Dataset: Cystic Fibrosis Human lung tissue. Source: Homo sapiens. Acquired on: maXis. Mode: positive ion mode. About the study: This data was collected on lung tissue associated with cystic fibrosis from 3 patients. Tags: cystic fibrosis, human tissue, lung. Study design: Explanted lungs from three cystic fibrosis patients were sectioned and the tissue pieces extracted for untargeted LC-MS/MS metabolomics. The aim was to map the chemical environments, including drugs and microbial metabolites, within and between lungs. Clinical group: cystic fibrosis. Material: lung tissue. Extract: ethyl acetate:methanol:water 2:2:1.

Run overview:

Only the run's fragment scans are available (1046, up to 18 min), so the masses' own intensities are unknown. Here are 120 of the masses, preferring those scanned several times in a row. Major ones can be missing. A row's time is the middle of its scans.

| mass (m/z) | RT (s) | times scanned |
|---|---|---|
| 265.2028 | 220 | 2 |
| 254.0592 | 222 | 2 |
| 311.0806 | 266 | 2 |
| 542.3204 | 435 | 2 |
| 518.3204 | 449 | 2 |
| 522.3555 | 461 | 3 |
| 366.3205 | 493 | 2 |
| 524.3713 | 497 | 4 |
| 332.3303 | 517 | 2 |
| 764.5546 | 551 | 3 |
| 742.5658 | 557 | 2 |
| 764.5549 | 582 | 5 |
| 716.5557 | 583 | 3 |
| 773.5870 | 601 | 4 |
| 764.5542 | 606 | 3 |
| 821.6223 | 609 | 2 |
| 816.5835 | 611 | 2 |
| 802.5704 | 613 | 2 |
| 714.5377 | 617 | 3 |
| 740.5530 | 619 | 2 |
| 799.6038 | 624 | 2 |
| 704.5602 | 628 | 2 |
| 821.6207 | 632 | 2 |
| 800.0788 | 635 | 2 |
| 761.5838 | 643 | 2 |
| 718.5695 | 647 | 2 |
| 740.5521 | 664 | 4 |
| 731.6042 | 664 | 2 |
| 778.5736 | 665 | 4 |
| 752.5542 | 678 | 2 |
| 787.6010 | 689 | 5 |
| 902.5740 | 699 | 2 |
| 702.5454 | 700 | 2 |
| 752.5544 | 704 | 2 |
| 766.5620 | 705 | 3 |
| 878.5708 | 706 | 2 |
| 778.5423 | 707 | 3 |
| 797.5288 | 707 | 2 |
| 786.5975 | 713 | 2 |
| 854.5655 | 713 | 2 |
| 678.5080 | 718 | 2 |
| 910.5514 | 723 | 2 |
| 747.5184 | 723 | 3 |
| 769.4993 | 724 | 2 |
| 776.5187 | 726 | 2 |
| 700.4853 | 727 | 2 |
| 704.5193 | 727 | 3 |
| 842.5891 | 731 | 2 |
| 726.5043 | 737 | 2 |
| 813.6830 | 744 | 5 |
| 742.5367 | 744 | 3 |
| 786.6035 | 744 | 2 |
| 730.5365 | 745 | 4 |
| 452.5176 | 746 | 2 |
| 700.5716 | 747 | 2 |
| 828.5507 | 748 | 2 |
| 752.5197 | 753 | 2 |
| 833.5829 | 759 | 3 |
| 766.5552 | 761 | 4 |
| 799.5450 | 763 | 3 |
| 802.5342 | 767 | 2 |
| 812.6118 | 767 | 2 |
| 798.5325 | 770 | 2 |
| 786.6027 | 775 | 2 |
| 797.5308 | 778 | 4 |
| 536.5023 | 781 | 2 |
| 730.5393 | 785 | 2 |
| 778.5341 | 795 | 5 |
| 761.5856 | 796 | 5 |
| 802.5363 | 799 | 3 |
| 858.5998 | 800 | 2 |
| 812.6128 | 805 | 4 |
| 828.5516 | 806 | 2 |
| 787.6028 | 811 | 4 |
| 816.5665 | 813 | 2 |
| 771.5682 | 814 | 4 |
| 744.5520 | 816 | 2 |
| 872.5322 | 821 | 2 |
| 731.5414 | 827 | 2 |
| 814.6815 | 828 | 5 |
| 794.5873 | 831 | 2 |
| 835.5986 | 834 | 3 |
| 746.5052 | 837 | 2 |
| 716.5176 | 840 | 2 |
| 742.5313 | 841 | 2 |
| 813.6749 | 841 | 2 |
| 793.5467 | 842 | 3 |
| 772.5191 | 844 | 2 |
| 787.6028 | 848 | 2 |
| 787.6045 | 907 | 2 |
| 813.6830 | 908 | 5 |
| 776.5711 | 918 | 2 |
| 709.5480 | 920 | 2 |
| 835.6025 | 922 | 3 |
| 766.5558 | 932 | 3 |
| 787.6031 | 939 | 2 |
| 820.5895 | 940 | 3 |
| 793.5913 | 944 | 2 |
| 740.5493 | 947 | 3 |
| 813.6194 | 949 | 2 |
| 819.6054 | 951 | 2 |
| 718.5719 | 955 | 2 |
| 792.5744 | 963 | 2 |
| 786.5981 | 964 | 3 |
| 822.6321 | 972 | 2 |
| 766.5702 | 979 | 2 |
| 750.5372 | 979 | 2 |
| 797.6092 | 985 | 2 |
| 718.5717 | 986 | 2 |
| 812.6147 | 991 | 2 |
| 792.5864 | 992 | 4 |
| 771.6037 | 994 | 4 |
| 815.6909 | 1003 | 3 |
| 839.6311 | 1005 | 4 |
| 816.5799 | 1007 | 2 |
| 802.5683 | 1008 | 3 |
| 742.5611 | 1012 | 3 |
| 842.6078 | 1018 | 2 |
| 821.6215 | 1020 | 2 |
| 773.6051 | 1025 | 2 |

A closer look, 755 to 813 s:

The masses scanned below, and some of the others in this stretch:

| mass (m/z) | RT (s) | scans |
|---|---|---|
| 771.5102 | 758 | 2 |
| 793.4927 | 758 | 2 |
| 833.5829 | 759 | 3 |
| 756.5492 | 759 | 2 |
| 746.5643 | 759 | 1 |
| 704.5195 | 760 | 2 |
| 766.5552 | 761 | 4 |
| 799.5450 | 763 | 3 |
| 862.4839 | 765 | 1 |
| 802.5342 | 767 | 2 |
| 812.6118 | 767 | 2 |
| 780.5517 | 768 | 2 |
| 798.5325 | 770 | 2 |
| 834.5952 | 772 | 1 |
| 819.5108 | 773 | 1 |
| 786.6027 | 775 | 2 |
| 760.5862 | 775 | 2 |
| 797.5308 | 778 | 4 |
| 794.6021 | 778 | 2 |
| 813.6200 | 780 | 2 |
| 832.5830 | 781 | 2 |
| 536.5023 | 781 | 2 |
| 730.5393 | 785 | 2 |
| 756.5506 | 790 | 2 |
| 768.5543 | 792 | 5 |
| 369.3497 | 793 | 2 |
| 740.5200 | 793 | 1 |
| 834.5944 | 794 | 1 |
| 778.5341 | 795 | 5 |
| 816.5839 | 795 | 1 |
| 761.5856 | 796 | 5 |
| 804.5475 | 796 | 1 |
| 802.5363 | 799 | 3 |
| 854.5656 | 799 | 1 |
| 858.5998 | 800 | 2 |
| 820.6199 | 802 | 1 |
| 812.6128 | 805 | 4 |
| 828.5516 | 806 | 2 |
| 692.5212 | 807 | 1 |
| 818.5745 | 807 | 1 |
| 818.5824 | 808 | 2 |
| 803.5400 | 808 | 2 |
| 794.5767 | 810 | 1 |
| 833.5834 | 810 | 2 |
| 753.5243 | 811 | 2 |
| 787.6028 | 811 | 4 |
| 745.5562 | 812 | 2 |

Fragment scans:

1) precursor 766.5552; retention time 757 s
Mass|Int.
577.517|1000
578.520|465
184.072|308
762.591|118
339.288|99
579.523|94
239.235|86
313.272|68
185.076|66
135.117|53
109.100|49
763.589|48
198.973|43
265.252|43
Composition C40H81NO10P+; not identified further. Class: Glycerophospholipids.
Peaks:
- 109.100 C8H13+
- 135.117 C10H15+
- 239.235 C16H31O+
- 265.252 C18H33O+
- 313.272 C19H37O3+
- 339.288 C21H39O3+
- 577.517 C37H69O4+

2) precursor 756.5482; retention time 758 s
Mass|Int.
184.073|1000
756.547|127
Likely formula C42H78NO8P ([M+H]+, ion C42H79NO8P+). Class: Glycerophospholipids.

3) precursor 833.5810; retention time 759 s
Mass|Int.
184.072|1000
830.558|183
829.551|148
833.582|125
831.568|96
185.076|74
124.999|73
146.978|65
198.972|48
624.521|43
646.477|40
Likely the lipid PC 40:7 (C48H82NO8P, [M+H]+). The selected precursor is its M+1 isotope peak.

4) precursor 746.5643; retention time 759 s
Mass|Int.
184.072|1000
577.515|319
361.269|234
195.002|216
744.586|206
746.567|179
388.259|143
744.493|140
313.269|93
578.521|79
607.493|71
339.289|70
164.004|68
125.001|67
Likely formula C41H80NO8P ([M+H]+, ion C41H81NO8P+).
Peaks:
- 339.289 C21H39O3+
- 578.521 C33H73NO4P+
- 746.567 C41H81NO8P+ precursor

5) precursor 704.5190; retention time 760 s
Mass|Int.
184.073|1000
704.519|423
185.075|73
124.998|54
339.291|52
[M+H]+ of PC 30:1, C38H74NO8P (rule-based lipid annotation).
Peaks:
- 339.291 C21H39O3+
- 704.519 C38H75NO8P+ precursor

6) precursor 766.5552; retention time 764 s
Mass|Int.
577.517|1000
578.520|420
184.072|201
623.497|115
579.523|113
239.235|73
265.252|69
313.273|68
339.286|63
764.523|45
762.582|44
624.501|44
Composition C40H81NO10P+; not identified further. Class: Glycerophospholipids.
Peaks:
- 239.235 C16H31O+
- 265.252 C18H33O+
- 313.273 C19H37O3+
- 339.286 C21H39O3+
- 577.517 C37H69O4+
- 623.497 C34H72O7P+

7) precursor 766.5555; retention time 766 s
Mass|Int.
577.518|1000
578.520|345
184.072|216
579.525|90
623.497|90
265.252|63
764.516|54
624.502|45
[M+NH4]+ of PG 34:1, C40H77O10P (rule-based lipid annotation). Only the total of carbons and double bonds is known.
Peaks:
- 265.252 C18H33O+
- 577.518 C37H69O4+
- 623.497 C34H72O7P+

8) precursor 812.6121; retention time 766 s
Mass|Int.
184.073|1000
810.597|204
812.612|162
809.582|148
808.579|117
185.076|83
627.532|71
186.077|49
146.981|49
Likely formula C46H86NO8P ([M+H]+, ion C46H87NO8P+). Class: Glycerophospholipids.
Peaks:
- 627.532 C41H71O4+
- 812.612 C46H87NO8P+ precursor

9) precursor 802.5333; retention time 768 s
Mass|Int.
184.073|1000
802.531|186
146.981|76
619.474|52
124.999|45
Ion formula probably C44H78NNaO8P+. A better scan would help confirm this.
Peaks:
- 619.474 C41H63O4+
- 802.531 C44H78NNaO8P+ precursor

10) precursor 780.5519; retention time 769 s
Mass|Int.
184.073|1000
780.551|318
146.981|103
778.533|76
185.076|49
Likely formula C44H78NO8P ([M+H]+, ion C44H79NO8P+). Class: Glycerophospholipids.

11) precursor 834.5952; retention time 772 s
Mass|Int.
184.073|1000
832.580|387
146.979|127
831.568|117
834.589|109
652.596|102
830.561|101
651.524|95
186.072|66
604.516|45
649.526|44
Likely the lipid PC 40:6 (C48H84NO8P, [M+H]+).

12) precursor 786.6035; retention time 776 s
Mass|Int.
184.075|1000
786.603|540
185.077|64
Lipid: PC 36:2 (C44H84NO8P, [M+H]+).

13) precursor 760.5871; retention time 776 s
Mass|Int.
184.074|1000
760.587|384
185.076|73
PC 34:1, C42H82NO8P, [M+H]+; phosphatidylcholine by its class-specific fragments.

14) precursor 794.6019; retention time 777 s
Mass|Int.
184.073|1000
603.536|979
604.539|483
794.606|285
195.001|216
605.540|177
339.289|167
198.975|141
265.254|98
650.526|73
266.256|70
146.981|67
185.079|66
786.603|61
Likely formula C46H84NO7P ([M+H]+, ion C46H85NO7P+). Class: Glycerophospholipids. A better scan would help confirm this.
Peaks:
- 265.254 C18H33O+
- 339.289 C21H39O3+
- 603.536 C39H71O4+
- 650.526 C39H73NO4P+
- 794.606 C46H85NO7P+ precursor

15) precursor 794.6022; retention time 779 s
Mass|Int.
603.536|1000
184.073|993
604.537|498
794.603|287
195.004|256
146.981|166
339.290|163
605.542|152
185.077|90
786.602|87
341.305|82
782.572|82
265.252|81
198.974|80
Likely formula C46H84NO7P ([M+H]+, ion C46H85NO7P+). Class: Glycerophospholipids. A better scan would help confirm this.
Peaks:
- 195.004 C5H8O6P+
- 265.252 C18H33O+
- 339.290 C21H39O3+
- 341.305 C21H41O3+
- 603.536 C39H71O4+
- 794.603 C46H85NO7P+ precursor

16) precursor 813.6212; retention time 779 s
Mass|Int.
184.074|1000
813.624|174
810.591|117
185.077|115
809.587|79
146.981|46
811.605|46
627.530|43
Likely the lipid PC 38:3 (C46H86NO8P, [M+H]+). The selected precursor is its M+1 isotope peak.

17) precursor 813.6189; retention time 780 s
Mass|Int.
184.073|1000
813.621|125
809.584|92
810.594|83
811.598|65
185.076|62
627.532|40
Likely the lipid PC 38:3 (C46H86NO8P, [M+H]+). The selected precursor is its M+1 isotope peak.

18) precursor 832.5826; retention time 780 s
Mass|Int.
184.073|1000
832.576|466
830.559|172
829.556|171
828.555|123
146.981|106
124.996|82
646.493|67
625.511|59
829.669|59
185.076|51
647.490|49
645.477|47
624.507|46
Likely formula C48H82NO8P ([M+H]+, ion C48H83NO8P+). Class: Glycerophospholipids.
Peaks:
- 624.507 C37H71NO4P+
- 646.493 C39H69NO4P+
- 832.576 C48H83NO8P+ precursor

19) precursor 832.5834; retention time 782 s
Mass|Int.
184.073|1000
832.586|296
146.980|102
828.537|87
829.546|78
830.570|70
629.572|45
Likely formula C48H82NO8P ([M+H]+, ion C48H83NO8P+). Class: Glycerophospholipids.

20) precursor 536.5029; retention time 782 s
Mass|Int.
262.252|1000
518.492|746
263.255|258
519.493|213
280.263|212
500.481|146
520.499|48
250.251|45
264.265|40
Likely formula C34H65NO3 ([M+H]+, ion C34H66NO3+). Class: Sphingolipids.
Peaks:
- 250.251 C17H32N+
- 262.252 C18H32N+
- 280.263 C18H34NO+
- 500.481 C34H62NO+
- 518.492 C34H64NO2+

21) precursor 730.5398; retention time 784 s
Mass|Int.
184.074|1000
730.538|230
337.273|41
PC 32:2, C40H76NO8P, [M+H]+; phosphatidylcholine by its class-specific fragments.
Peaks:
- 337.273 C21H37O3+
- 730.538 C40H77NO8P+ precursor

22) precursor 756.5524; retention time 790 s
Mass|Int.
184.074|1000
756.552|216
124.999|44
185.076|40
Level 3: PC 34:3 | C42H78NO8P | [M+H]+. Sum composition; the individual chains are not resolved.

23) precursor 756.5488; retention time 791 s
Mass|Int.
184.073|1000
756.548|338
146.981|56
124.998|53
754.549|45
Likely formula C42H78NO8P ([M+H]+, ion C42H79NO8P+). Class: Glycerophospholipids.

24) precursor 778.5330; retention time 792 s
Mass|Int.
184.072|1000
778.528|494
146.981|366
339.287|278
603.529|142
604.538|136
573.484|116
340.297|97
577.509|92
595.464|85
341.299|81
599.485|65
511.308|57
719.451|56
Composition C42H78NNaO8P+; not identified further. Class: Glycerophospholipids. Another ion of the same compound would help confirm this.

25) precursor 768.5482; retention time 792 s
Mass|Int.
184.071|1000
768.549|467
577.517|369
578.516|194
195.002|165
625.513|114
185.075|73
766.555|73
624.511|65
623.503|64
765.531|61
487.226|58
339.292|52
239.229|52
Ion formula probably C43H79NO8P+. A better scan would help confirm this.
Peaks:
- 577.517 C37H69O4+
- 578.516 C36H68NO4+
- 624.511 C37H71NO4P+
- 768.549 C43H79NO8P+ precursor

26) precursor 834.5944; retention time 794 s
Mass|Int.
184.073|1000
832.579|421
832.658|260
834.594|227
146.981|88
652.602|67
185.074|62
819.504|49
Ion formula probably C46H86NNaO8P+. Class: Glycerophospholipids. Another ion of the same compound would help confirm this.

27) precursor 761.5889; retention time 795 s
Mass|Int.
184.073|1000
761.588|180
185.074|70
Likely the lipid PC 34:1 (C42H82NO8P, [M+H]+). The selected precursor is its M+1 isotope peak.

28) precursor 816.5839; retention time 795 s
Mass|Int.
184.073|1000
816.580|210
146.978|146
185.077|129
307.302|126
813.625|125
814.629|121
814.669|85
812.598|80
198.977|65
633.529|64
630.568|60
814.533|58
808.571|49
Ion formula probably C46H84NNaO7P+. Class: Glycerophospholipids. Another ion of the same compound would help confirm this.

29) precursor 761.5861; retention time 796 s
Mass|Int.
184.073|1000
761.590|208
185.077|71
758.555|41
Likely the lipid PC 34:1 (C42H82NO8P, [M+H]+). The selected precursor is its M+1 isotope peak.

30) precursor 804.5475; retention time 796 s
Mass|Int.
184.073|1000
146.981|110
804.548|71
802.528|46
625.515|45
A weak lead: PC 38:7, C46H78NO8P, [M+H]+. A better scan would help confirm this.

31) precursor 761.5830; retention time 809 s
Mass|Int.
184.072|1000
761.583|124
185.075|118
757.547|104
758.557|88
A weak lead: PC 34:1, C42H82NO8P, [M+H]+. The selected precursor is its M+1 isotope peak.

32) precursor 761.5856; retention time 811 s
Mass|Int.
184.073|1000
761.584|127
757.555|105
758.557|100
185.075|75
A weak lead: PC 34:1, C42H82NO8P, [M+H]+. The selected precursor is its M+1 isotope peak.

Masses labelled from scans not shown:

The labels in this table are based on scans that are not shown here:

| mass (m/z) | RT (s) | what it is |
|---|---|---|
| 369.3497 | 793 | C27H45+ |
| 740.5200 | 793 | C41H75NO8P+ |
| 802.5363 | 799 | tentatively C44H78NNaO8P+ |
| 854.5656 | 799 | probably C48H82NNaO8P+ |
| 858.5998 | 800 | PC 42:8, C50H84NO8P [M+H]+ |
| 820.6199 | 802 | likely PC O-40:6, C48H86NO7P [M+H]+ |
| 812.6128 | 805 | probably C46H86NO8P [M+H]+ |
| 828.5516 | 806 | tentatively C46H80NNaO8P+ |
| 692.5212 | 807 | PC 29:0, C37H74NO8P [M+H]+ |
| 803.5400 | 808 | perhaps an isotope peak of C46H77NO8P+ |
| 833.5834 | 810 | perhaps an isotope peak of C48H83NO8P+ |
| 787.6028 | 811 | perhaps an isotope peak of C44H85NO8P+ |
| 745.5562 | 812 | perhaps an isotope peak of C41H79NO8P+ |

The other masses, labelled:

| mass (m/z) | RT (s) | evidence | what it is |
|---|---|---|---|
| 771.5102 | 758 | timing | probably [M+Na]+ of the molecule that gives 766.5552 (PG 34:1 or its isomer BMP) |
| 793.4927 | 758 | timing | probably [M+2Na-H]+ of the molecule that gives 766.5552 (PG 34:1 or its isomer BMP) |
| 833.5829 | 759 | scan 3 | perhaps an isotope peak of C48H83NO8P+ |
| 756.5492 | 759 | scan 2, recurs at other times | probably C42H78NO8P [M+H]+ (perhaps background, or a peak's tail) |
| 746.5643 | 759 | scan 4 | probably C41H80NO8P [M+H]+ |
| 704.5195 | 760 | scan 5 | PC 30:1, C38H74NO8P [M+H]+ |
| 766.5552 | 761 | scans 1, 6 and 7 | PG 34:1 or its isomer BMP, C40H77O10P [M+NH4]+ |
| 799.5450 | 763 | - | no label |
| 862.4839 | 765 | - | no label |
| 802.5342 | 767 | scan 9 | tentatively C44H78NNaO8P+ |
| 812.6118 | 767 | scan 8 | probably C46H86NO8P [M+H]+ |
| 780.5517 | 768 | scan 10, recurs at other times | probably C44H78NO8P [M+H]+ (perhaps background, or a peak's tail) |
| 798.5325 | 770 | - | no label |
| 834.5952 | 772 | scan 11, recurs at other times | likely PC 40:6, C48H84NO8P [M+H]+ (perhaps background, or a peak's tail) |
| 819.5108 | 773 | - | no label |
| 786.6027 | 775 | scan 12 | PC 36:2, C44H84NO8P [M+H]+ |
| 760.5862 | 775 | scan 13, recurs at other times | PC 34:1, C42H82NO8P [M+H]+ (perhaps background, or a peak's tail) |
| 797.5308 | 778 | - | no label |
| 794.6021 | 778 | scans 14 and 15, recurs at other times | probably C46H84NO7P [M+H]+ (perhaps background, or a peak's tail) |
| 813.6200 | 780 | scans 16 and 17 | perhaps an isotope peak of C46H87NO8P+ |
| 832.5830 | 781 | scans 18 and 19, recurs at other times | probably C48H82NO8P [M+H]+ (perhaps background, or a peak's tail) |
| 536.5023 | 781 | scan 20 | probably C34H65NO3 [M+H]+ |
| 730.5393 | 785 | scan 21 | PC 32:2, C40H76NO8P [M+H]+ |
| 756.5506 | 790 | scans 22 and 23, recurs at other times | PC 34:3, C42H78NO8P [M+H]+ (perhaps background, or a peak's tail) |
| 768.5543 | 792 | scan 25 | tentatively C43H79NO8P+ |
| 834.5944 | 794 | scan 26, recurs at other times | tentatively C46H86NNaO8P+ (perhaps background, or a peak's tail) |
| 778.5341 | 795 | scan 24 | probably C42H78NNaO8P+ |
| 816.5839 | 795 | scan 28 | tentatively C46H84NNaO7P+ |
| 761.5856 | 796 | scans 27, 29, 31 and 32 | perhaps an isotope peak of C42H83NO8P+ |
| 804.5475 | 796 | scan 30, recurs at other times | tentatively PC 38:7, C46H78NO8P [M+H]+ (perhaps background, or a peak's tail) |
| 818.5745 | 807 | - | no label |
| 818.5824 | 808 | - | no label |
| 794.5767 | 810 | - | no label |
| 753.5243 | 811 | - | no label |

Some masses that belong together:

- At 761 s, 3 masses probably come from one molecule, PG 34:1 or its isomer BMP (C40H77O10P): 766.5552 [M+NH4]+, 771.5102 [M+Na]+ and 793.4927 [M+2Na-H]+.